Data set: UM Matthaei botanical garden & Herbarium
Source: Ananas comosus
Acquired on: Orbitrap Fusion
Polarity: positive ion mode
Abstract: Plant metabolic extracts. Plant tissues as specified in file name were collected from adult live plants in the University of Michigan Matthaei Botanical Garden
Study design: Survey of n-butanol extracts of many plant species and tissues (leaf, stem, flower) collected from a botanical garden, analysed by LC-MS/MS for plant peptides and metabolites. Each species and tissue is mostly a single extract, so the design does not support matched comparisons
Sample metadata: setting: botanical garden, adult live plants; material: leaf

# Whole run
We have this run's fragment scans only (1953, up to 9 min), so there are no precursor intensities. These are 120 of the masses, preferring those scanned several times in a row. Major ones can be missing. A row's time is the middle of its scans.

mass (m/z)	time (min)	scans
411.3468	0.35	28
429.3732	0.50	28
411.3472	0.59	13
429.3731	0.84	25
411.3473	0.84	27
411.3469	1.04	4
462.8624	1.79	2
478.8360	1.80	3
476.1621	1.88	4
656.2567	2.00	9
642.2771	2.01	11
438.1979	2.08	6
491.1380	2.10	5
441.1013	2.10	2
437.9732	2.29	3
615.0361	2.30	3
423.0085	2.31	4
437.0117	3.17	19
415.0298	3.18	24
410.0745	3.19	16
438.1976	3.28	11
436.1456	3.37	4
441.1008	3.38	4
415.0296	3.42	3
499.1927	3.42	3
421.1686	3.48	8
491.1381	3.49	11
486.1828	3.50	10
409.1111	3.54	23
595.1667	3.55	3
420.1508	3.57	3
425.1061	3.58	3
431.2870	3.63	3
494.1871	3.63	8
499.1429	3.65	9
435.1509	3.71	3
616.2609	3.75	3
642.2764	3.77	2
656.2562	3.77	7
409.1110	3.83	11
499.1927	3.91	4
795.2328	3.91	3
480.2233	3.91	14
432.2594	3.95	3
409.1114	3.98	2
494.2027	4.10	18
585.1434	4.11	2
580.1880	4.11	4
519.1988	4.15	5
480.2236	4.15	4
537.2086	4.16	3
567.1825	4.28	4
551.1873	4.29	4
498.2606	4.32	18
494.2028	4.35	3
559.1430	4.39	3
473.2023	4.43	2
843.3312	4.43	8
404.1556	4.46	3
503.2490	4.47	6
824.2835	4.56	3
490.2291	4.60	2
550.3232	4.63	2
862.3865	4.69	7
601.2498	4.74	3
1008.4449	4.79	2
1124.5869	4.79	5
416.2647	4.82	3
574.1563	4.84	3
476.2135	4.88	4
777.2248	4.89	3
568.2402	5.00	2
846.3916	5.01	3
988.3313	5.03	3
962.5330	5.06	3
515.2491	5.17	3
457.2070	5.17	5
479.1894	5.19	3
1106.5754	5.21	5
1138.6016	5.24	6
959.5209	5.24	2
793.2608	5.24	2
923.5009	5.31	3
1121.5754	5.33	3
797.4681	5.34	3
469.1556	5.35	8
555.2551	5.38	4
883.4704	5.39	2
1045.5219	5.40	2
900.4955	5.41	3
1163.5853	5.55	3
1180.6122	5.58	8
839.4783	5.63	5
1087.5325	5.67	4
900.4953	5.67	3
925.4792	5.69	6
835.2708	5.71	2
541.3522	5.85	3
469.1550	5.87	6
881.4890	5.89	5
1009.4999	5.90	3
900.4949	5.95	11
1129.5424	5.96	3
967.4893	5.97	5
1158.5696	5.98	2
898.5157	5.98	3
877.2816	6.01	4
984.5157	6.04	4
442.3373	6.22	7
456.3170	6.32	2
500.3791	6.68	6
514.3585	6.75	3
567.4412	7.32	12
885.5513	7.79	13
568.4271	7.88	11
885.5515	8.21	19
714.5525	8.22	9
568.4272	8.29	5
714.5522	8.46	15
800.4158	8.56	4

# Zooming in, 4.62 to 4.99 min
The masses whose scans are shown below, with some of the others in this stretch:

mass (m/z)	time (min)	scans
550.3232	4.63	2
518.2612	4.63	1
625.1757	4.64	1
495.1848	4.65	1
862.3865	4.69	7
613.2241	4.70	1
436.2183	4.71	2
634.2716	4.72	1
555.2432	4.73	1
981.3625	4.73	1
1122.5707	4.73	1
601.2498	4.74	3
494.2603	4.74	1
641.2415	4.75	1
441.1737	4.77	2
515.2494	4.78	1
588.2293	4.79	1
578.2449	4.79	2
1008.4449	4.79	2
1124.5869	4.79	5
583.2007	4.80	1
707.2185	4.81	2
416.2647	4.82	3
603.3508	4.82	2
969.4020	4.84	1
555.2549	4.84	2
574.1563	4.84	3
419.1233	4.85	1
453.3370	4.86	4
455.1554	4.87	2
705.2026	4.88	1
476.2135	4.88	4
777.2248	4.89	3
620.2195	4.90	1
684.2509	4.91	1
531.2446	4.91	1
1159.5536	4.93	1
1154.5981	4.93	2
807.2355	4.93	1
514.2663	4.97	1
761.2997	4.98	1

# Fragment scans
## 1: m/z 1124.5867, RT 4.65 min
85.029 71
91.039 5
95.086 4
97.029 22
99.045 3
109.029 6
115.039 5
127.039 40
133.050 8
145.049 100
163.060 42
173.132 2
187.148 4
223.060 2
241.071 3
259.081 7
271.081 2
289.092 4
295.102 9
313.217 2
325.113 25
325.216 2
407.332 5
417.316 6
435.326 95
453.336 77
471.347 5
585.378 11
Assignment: C53H90NO24+; most likely C53H86O24 as [M+NH4]+. No structure assigned. Estimated probability 0.97.
Peak assignments:
m/z 471.347 C30H47O4+
m/z 453.336 C30H45O3+
m/z 435.326 C30H43O2+
m/z 417.316 C30H41O+
m/z 407.332 C29H43O+
m/z 325.113 C12H21O10+
m/z 295.102 C11H19O9+
m/z 289.092 C12H17O8+
m/z 259.081 C11H15O7+
m/z 163.060 C6H11O5+
m/z 145.049 C6H9O4+
m/z 133.050 C5H9O4+
m/z 115.039 C5H7O3+
m/z 109.029 C6H5O2+
m/z 97.029 C5H5O2+
m/z 91.039 C3H7O3+
m/z 85.029 C4H5O2+

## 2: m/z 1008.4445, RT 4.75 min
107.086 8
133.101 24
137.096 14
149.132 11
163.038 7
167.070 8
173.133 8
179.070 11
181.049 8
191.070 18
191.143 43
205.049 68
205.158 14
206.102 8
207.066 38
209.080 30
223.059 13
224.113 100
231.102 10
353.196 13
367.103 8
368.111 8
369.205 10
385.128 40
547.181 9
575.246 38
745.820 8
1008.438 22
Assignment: Small ions: 173.133 C13H17+, 149.132 C11H17+, 137.096 C9H13O+, 133.101 C10H13+, 107.086 C8H11+.

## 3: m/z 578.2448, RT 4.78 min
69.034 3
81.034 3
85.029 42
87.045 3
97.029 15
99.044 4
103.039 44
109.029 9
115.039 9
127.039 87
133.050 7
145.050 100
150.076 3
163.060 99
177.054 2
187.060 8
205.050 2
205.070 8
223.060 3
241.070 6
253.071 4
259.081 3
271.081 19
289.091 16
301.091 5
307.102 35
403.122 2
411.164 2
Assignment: C25H40NO14+; most likely C25H36O14 as [M+NH4]+. No structure assigned. Estimated probability 1.00.
Peak assignments:
m/z 307.102 C12H19O9+
m/z 301.091 C13H17O8+
m/z 289.091 C12H17O8+
m/z 271.081 C12H15O7+
m/z 241.070 C11H13O6+
m/z 205.070 C8H13O6+
m/z 187.060 C8H11O5+
m/z 163.060 C6H11O5+
m/z 145.050 C6H9O4+
m/z 133.050 C5H9O4+
m/z 115.039 C5H7O3+
m/z 109.029 C6H5O2+
m/z 103.039 C4H7O3+
m/z 99.044 C5H7O2+
m/z 97.029 C5H5O2+
m/z 85.029 C4H5O2+

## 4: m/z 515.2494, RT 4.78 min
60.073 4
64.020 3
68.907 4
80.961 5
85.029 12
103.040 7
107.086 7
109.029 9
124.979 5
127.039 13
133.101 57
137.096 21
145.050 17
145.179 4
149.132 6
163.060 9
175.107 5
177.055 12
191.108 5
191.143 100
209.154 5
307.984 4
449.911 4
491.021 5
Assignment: C25H39O11+; most likely C25H38O11 as [M+H]+. No structure assigned. Estimated probability 0.84.
Chance of each structure for C25H38O11 [M+H]+:
CC1=CC(=O)CC(C)(C)C1C=CC(C)OC1OC(COC(=O)CC(C)(O)CC(=O)O)C(O)C(O)C1O (in silico), p=0.09
CC1=CC(=O)CC(C)(C)C1C=CC(C)OC1OC(CO)C(O)C(OC(=O)CC(C)(O)CC(=O)O)C1O (in silico), p=0.07
other, p=0.84
Peak assignments:
m/z 209.154 C13H21O2+
m/z 191.143 C13H19O+
m/z 191.108 C12H15O2+
m/z 177.055 C10H9O3+
m/z 163.060 C6H11O5+
m/z 149.132 C11H17+
m/z 145.050 C6H9O4+
m/z 137.096 C9H13O+
m/z 133.101 C10H13+
m/z 109.029 C6H5O2+
m/z 107.086 C8H11+
m/z 103.040 C4H7O3+
m/z 85.029 C4H5O2+

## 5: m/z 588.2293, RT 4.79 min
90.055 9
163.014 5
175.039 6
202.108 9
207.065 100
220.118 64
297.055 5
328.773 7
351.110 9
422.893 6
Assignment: C26H38NO14+; most likely C26H37NO14 as [M+H]+. No structure assigned. Estimated probability 0.96.
Peak assignments:
m/z 351.110 C17H19O8+
m/z 220.118 C9H18NO5+
m/z 207.065 C11H11O4+
m/z 202.108 C9H16NO4+
m/z 175.039 C10H7O3+
m/z 90.055 C3H8NO2+

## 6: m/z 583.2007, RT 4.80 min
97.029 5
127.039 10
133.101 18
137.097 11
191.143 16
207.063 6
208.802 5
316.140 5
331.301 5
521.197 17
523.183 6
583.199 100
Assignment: Appears at about the same time as scan 3, and together they fit one molecule, C25H36O14, as [M+NH4]+ there and [M+Na]+ here. The ion is then C25H36NaO14+.
Peak assignments:
m/z 583.199 precursor
m/z 523.183 C25H31O12+
m/z 207.063 C9H12NaO4+
m/z 191.143 C13H19O+
m/z 137.097 C9H13O+
m/z 133.101 C10H13+
m/z 97.029 C5H5O2+

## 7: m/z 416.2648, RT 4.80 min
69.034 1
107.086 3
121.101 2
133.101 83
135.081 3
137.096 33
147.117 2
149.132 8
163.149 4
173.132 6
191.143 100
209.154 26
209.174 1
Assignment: C21H38NO7+; most likely C21H34O7 as [M+NH4]+. No structure assigned. Estimated probability 0.74.
Peak assignments:
m/z 209.154 C13H21O2+
m/z 191.143 C13H19O+
m/z 173.132 C13H17+
m/z 163.149 C12H19+
m/z 149.132 C11H17+
m/z 137.096 C9H13O+
m/z 133.101 C10H13+

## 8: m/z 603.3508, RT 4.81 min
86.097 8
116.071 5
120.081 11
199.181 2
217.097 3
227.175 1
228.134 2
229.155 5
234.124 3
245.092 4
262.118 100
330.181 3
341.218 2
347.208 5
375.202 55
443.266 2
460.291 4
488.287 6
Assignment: C30H47N6O7+; most likely C30H46N6O7 as [M+H]+. No structure assigned. Estimated probability 0.96.
Peak assignments:
m/z 488.287 C25H38N5O5+
m/z 460.291 C24H38N5O4+
m/z 375.202 C19H27N4O4+
m/z 262.118 C13H16N3O3+
m/z 229.155 C11H21N2O3+
m/z 120.081 C8H10N+
m/z 116.071 C5H10NO2+
m/z 86.097 C5H12N+

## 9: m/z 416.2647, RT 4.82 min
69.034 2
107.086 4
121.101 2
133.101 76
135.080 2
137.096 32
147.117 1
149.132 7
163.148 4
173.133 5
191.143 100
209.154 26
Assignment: C21H38NO7+; most likely C21H34O7 as [M+NH4]+. No structure assigned. Estimated probability 0.74.
Peak assignments:
m/z 209.154 C13H21O2+
m/z 191.143 C13H19O+
m/z 173.133 C13H17+
m/z 149.132 C11H17+
m/z 137.096 C9H13O+
m/z 133.101 C10H13+

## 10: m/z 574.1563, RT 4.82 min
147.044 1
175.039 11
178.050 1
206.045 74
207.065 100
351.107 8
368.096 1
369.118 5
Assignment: C27H28NO13+; most likely C27H27NO13 as [M+H]+. No structure assigned. Estimated probability 0.98. Likely class: Organooxygen compounds.
Peak assignments:
m/z 369.118 C17H21O9+
m/z 351.107 C17H19O8+
m/z 207.065 C11H11O4+
m/z 206.045 C10H8NO4+
m/z 175.039 C10H7O3+

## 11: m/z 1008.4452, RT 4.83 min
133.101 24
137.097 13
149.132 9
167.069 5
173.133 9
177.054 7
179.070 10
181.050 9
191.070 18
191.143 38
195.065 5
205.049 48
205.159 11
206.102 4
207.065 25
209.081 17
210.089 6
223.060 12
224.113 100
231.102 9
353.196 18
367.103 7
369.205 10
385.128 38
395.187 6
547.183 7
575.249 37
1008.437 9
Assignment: Small ions: 173.133 C13H17+, 149.132 C11H17+, 137.097 C9H13O+, 133.101 C10H13+.

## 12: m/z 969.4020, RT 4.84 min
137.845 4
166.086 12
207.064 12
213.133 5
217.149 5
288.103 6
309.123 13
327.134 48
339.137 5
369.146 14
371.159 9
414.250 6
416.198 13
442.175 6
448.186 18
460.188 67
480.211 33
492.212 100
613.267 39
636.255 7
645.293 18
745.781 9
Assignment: C47H61N4O18+; most likely C47H60N4O18 as [M+H]+. No structure assigned. Estimated probability 0.86. Likely class: Tetrapyrroles and derivatives.
Chance of each structure for C47H60N4O18 [M+H]+:
C=CC1=C(C)C(Cc2[nH]c(C3c4[nH]c(Cc5[nH]c(C=O)c(C)c5CCOC5OC(COC6OC(CO)C(O)C(O)C6O)C(O)C(O)C5O)c(C)c4C(=O)C3C(=O)OC)c(CCC(=O)O)c2C)NC1=O (in silico), p=0.04
C=CC1=C(C)C(Cc2[nH]c(C3c4[nH]c(Cc5[nH]c(C=O)c(C)c5CCOC5OC(CO)C(O)C(O)C5OC5OC(CO)C(O)C(O)C5O)c(C)c4C(=O)C3C(=O)OC)c(CCC(=O)O)c2C)NC1=O (in silico), p=0.03
C=CC1=C(C)C(Cc2[nH]c(C3c4[nH]c(Cc5[nH]c(C=O)c(C)c5CCOC5OC(CO)C(O)C(O)C5O)c(C)c4C(=O)C3C(=O)OC)c(CCC(=O)OC3OC(CO)C(O)C(O)C3O)c2C)NC1=O (in silico), p=0.03
other, p=0.90
Peak assignments:
m/z 645.293 C35H41N4O8+
m/z 636.255 C33H38N3O10+
m/z 492.212 C27H30N3O6+
m/z 480.211 C26H30N3O6+
m/z 460.188 C26H26N3O5+
m/z 448.186 C25H26N3O5+
m/z 442.175 C26H24N3O4+
m/z 416.198 C25H26N3O3+
m/z 414.250 C21H36NO7+
m/z 371.159 C20H23N2O5+
m/z 369.146 C20H21N2O5+
m/z 327.134 C18H19N2O4+
m/z 309.123 C18H17N2O3+
m/z 207.064 C9H9N3O3+•
m/z 166.086 C9H12NO2+

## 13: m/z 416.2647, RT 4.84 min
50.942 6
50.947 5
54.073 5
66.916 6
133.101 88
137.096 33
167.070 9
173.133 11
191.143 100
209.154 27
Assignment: C21H38NO7+; most likely C21H34O7 as [M+NH4]+. No structure assigned. Estimated probability 0.73.
Peak assignments:
m/z 209.154 C13H21O2+
m/z 191.143 C13H19O+
m/z 173.133 C13H17+
m/z 167.070 C9H11O3+
m/z 137.096 C9H13O+
m/z 133.101 C10H13+

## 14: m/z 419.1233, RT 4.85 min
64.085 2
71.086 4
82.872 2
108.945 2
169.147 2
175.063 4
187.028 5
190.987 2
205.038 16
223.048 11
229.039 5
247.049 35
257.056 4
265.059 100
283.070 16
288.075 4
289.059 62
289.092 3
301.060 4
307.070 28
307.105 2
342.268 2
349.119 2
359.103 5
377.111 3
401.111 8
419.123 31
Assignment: Reads as metal adduct ion. Estimated probability 0.71.

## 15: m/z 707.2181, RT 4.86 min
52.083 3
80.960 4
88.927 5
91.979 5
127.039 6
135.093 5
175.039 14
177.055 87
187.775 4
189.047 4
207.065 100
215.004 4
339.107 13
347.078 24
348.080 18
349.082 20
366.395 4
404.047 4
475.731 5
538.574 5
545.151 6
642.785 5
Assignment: The ion is C33H39O17+. Estimated probability 0.98. Likely class: Cinnamic acids and derivatives.
Chance of each structure for C33H40O18 [M+H-H2O]+:
2-Feruloyl-1-sinapoylgentiobiose, COc1cc(C=CC(=O)OC2C(OC(=O)C=Cc3cc(OC)c(O)c(OC)c3)OC(COC3OC(CO)C(O)C(O)C3O)C(O)C2O)ccc1O, p=0.08
COc1cc(C=CC(=O)OC2C(O)C(CO)OC(OC3(CO)OC(COC(=O)C=Cc4cc(OC)c(O)c(OC)c4)C(O)C3O)C2O)ccc1O, p=0.06
COc1cc(C=CC(=O)OCC2OC(CO)(OC3OC(CO)C(O)C(OC(=O)C=Cc4cc(OC)c(O)c(OC)c4)C3O)C(O)C2O)ccc1O, p=0.05
Arillanin A, COc1cc(C=CC(=O)OC2C(O)C(CO)OC2(CO)OC2OC(COC(=O)C=Cc3cc(OC)c(O)c(OC)c3)C(O)C(O)C2O)ccc1O, p=0.03
other, p=0.78
Peak assignments:
m/z 545.151 C23H29O15+
m/z 347.078 C17H15O8+
m/z 339.107 C16H19O8+
m/z 207.065 C11H11O4+
m/z 177.055 C10H9O3+
m/z 175.039 C10H7O3+

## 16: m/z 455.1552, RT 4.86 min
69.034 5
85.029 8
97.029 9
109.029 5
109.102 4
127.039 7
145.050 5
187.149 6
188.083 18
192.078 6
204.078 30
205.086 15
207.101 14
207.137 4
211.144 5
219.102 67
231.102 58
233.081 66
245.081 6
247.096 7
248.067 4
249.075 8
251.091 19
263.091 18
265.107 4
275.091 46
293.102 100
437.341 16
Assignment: Tentative composition C21H27O11+. Estimated probability 0.89.
Peak assignments:
m/z 293.102 C15H17O6+
m/z 275.091 C15H15O5+
m/z 265.107 C14H17O5+
m/z 263.091 C14H15O5+
m/z 251.091 C13H15O5+
m/z 249.075 C13H13O5+
m/z 247.096 C14H15O4+
m/z 245.081 C14H13O4+
m/z 233.081 C13H13O4+
m/z 231.102 C14H15O3+
m/z 219.102 C13H15O3+
m/z 207.137 C13H19O2+
m/z 207.101 C12H15O3+
m/z 205.086 C12H13O3+
m/z 204.078 C12H12O3+•
m/z 188.083 C12H12O2+•
m/z 187.149 C14H19+
m/z 145.050 C6H9O4+
m/z 109.029 C6H5O2+
m/z 97.029 C5H5O2+
m/z 85.029 C4H5O2+
m/z 69.034 C4H5O+

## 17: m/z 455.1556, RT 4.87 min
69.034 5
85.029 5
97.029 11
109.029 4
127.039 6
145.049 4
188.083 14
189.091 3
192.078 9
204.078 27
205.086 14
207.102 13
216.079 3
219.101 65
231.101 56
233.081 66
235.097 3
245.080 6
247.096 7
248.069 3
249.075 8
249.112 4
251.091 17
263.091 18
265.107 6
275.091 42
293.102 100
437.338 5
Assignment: Tentative composition C21H27O11+. Estimated probability 0.89.
Peak assignments:
m/z 293.102 C15H17O6+
m/z 275.091 C15H15O5+
m/z 265.107 C14H17O5+
m/z 263.091 C14H15O5+
m/z 251.091 C13H15O5+
m/z 249.112 C14H17O4+
m/z 247.096 C14H15O4+
m/z 245.080 C14H13O4+
m/z 233.081 C13H13O4+
m/z 231.101 C14H15O3+
m/z 219.101 C13H15O3+
m/z 207.102 C12H15O3+
m/z 205.086 C12H13O3+
m/z 204.078 C12H12O3+•
m/z 188.083 C12H12O2+•
m/z 109.029 C6H5O2+
m/z 97.029 C5H5O2+
m/z 85.029 C4H5O2+
m/z 69.034 C4H5O+

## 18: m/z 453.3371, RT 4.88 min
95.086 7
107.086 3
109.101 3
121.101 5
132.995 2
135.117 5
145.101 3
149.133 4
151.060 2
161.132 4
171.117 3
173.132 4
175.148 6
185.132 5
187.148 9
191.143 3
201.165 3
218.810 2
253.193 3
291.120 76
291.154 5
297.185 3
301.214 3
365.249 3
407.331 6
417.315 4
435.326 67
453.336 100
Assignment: Tentative composition C30H45O3+.

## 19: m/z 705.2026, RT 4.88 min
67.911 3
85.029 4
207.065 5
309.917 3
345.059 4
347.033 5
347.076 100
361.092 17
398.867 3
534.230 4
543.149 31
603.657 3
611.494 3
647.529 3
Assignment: C33H37O17+; most likely C33H36O17 as [M+H]+. No structure assigned. Estimated probability 0.90. Likely class: Flavonoids.
Peak assignments:
m/z 543.149 C27H27O12+
m/z 361.092 C18H17O8+
m/z 347.076 C17H15O8+
m/z 207.065 C11H11O4+
m/z 85.029 C4H5O2+

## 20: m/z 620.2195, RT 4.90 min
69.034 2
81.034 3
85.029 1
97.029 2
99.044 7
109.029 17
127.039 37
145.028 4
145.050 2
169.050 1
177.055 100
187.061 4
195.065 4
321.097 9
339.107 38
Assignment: C26H38NO16+; most likely C26H34O16 as [M+NH4]+. No structure assigned. Estimated probability 1.00. Likely class: Cinnamic acids and derivatives.
Peak assignments:
m/z 339.107 C16H19O8+
m/z 321.097 C16H17O7+
m/z 177.055 C10H9O3+
m/z 145.028 C9H5O2+
m/z 109.029 C6H5O2+
m/z 99.044 C5H7O2+

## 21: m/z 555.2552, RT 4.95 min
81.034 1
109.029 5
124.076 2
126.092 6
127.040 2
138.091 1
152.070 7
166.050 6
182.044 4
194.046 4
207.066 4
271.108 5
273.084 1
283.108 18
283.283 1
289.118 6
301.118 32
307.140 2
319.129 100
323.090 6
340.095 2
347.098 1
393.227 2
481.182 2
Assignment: C26H39N2O11+; most likely C26H38N2O11 as [M+H]+. No structure assigned. Estimated probability 0.75.
Peak assignments:
m/z 319.129 C16H19N2O5+
m/z 301.118 C16H17N2O4+
m/z 289.118 C15H17N2O4+
m/z 283.108 C16H15N2O3+
m/z 271.108 C15H15N2O3+
m/z 182.044 C8H8NO4+
m/z 166.050 C8H8NO3+
m/z 152.070 C8H10NO2+
m/z 126.092 C7H12NO+
m/z 109.029 C6H5O2+

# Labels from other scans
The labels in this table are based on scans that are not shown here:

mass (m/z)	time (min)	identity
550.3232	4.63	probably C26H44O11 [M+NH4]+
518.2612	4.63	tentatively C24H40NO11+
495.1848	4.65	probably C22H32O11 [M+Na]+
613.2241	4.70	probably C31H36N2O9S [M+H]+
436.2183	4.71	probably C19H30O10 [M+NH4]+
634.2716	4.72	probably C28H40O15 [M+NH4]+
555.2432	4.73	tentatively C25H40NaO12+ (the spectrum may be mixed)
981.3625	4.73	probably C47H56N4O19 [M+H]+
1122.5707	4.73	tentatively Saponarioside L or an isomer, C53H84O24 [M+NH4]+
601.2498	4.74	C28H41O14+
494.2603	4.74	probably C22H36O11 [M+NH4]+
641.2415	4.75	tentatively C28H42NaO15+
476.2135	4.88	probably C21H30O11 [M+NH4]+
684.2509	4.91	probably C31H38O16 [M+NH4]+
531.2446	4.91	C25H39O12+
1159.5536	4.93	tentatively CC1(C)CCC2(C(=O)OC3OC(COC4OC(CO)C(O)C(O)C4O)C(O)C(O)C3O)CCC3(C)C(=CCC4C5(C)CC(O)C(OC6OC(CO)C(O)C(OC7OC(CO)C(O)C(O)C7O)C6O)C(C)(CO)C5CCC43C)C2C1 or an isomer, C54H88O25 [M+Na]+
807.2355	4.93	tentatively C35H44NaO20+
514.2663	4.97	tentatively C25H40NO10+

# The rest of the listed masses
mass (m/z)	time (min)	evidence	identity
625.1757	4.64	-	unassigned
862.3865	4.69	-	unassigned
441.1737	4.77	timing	probably [M+Na]+ of the molecule that gives 436.2183 (C19H30O10)
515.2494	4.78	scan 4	probably C25H38O11 [M+H]+
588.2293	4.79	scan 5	probably C26H37NO14 [M+H]+
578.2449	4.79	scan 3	probably C25H36O14 [M+NH4]+
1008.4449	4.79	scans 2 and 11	unassigned
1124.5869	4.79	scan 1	probably C53H86O24 [M+NH4]+
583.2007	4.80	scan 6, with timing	probably [M+Na]+ of the molecule that gives 578.2449 (C25H36O14)
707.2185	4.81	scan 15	C33H39O17+
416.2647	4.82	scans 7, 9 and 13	probably C21H34O7 [M+NH4]+
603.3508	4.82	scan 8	probably C30H46N6O7 [M+H]+
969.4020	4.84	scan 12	probably C47H60N4O18 [M+H]+
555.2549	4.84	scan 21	probably C26H38N2O11 [M+H]+
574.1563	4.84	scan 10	probably C27H27NO13 [M+H]+
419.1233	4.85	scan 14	probably a metal adduct ion
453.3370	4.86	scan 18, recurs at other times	tentatively C30H45O3+ (perhaps background, or a peak's tail)
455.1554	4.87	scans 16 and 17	tentatively C21H27O11+
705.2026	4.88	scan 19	probably C33H36O17 [M+H]+
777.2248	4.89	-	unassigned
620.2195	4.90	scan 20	probably C26H34O16 [M+NH4]+
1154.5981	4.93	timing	probably [M+NH4]+ of the molecule that gives 1159.5536 (C54H88O25)
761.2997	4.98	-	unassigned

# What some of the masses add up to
- At 4.71 min, 2 masses probably come from one molecule, C19H30O10: 436.2183 [M+NH4]+ and 441.1737 [M+Na]+.
- At 4.79 min, 2 masses probably come from one molecule, C25H36O14: 578.2449 [M+NH4]+ and 583.2007 [M+Na]+.
- At 4.93 min, 2 masses probably come from one molecule, tentatively CC1(C)CCC2(C(=O)OC3OC(COC4OC(CO)C(O)C(O)C4O)C(O)C(O)C3O)CCC3(C)C(=CCC4C5(C)CC(O)C(OC6OC(CO)C(O)C(OC7OC(CO)C(O)C(O)C7O)C6O)C(C)(CO)C5CCC43C)C2C1 or an isomer (C54H88O25): 1159.5536 [M+Na]+ and 1154.5981 [M+NH4]+.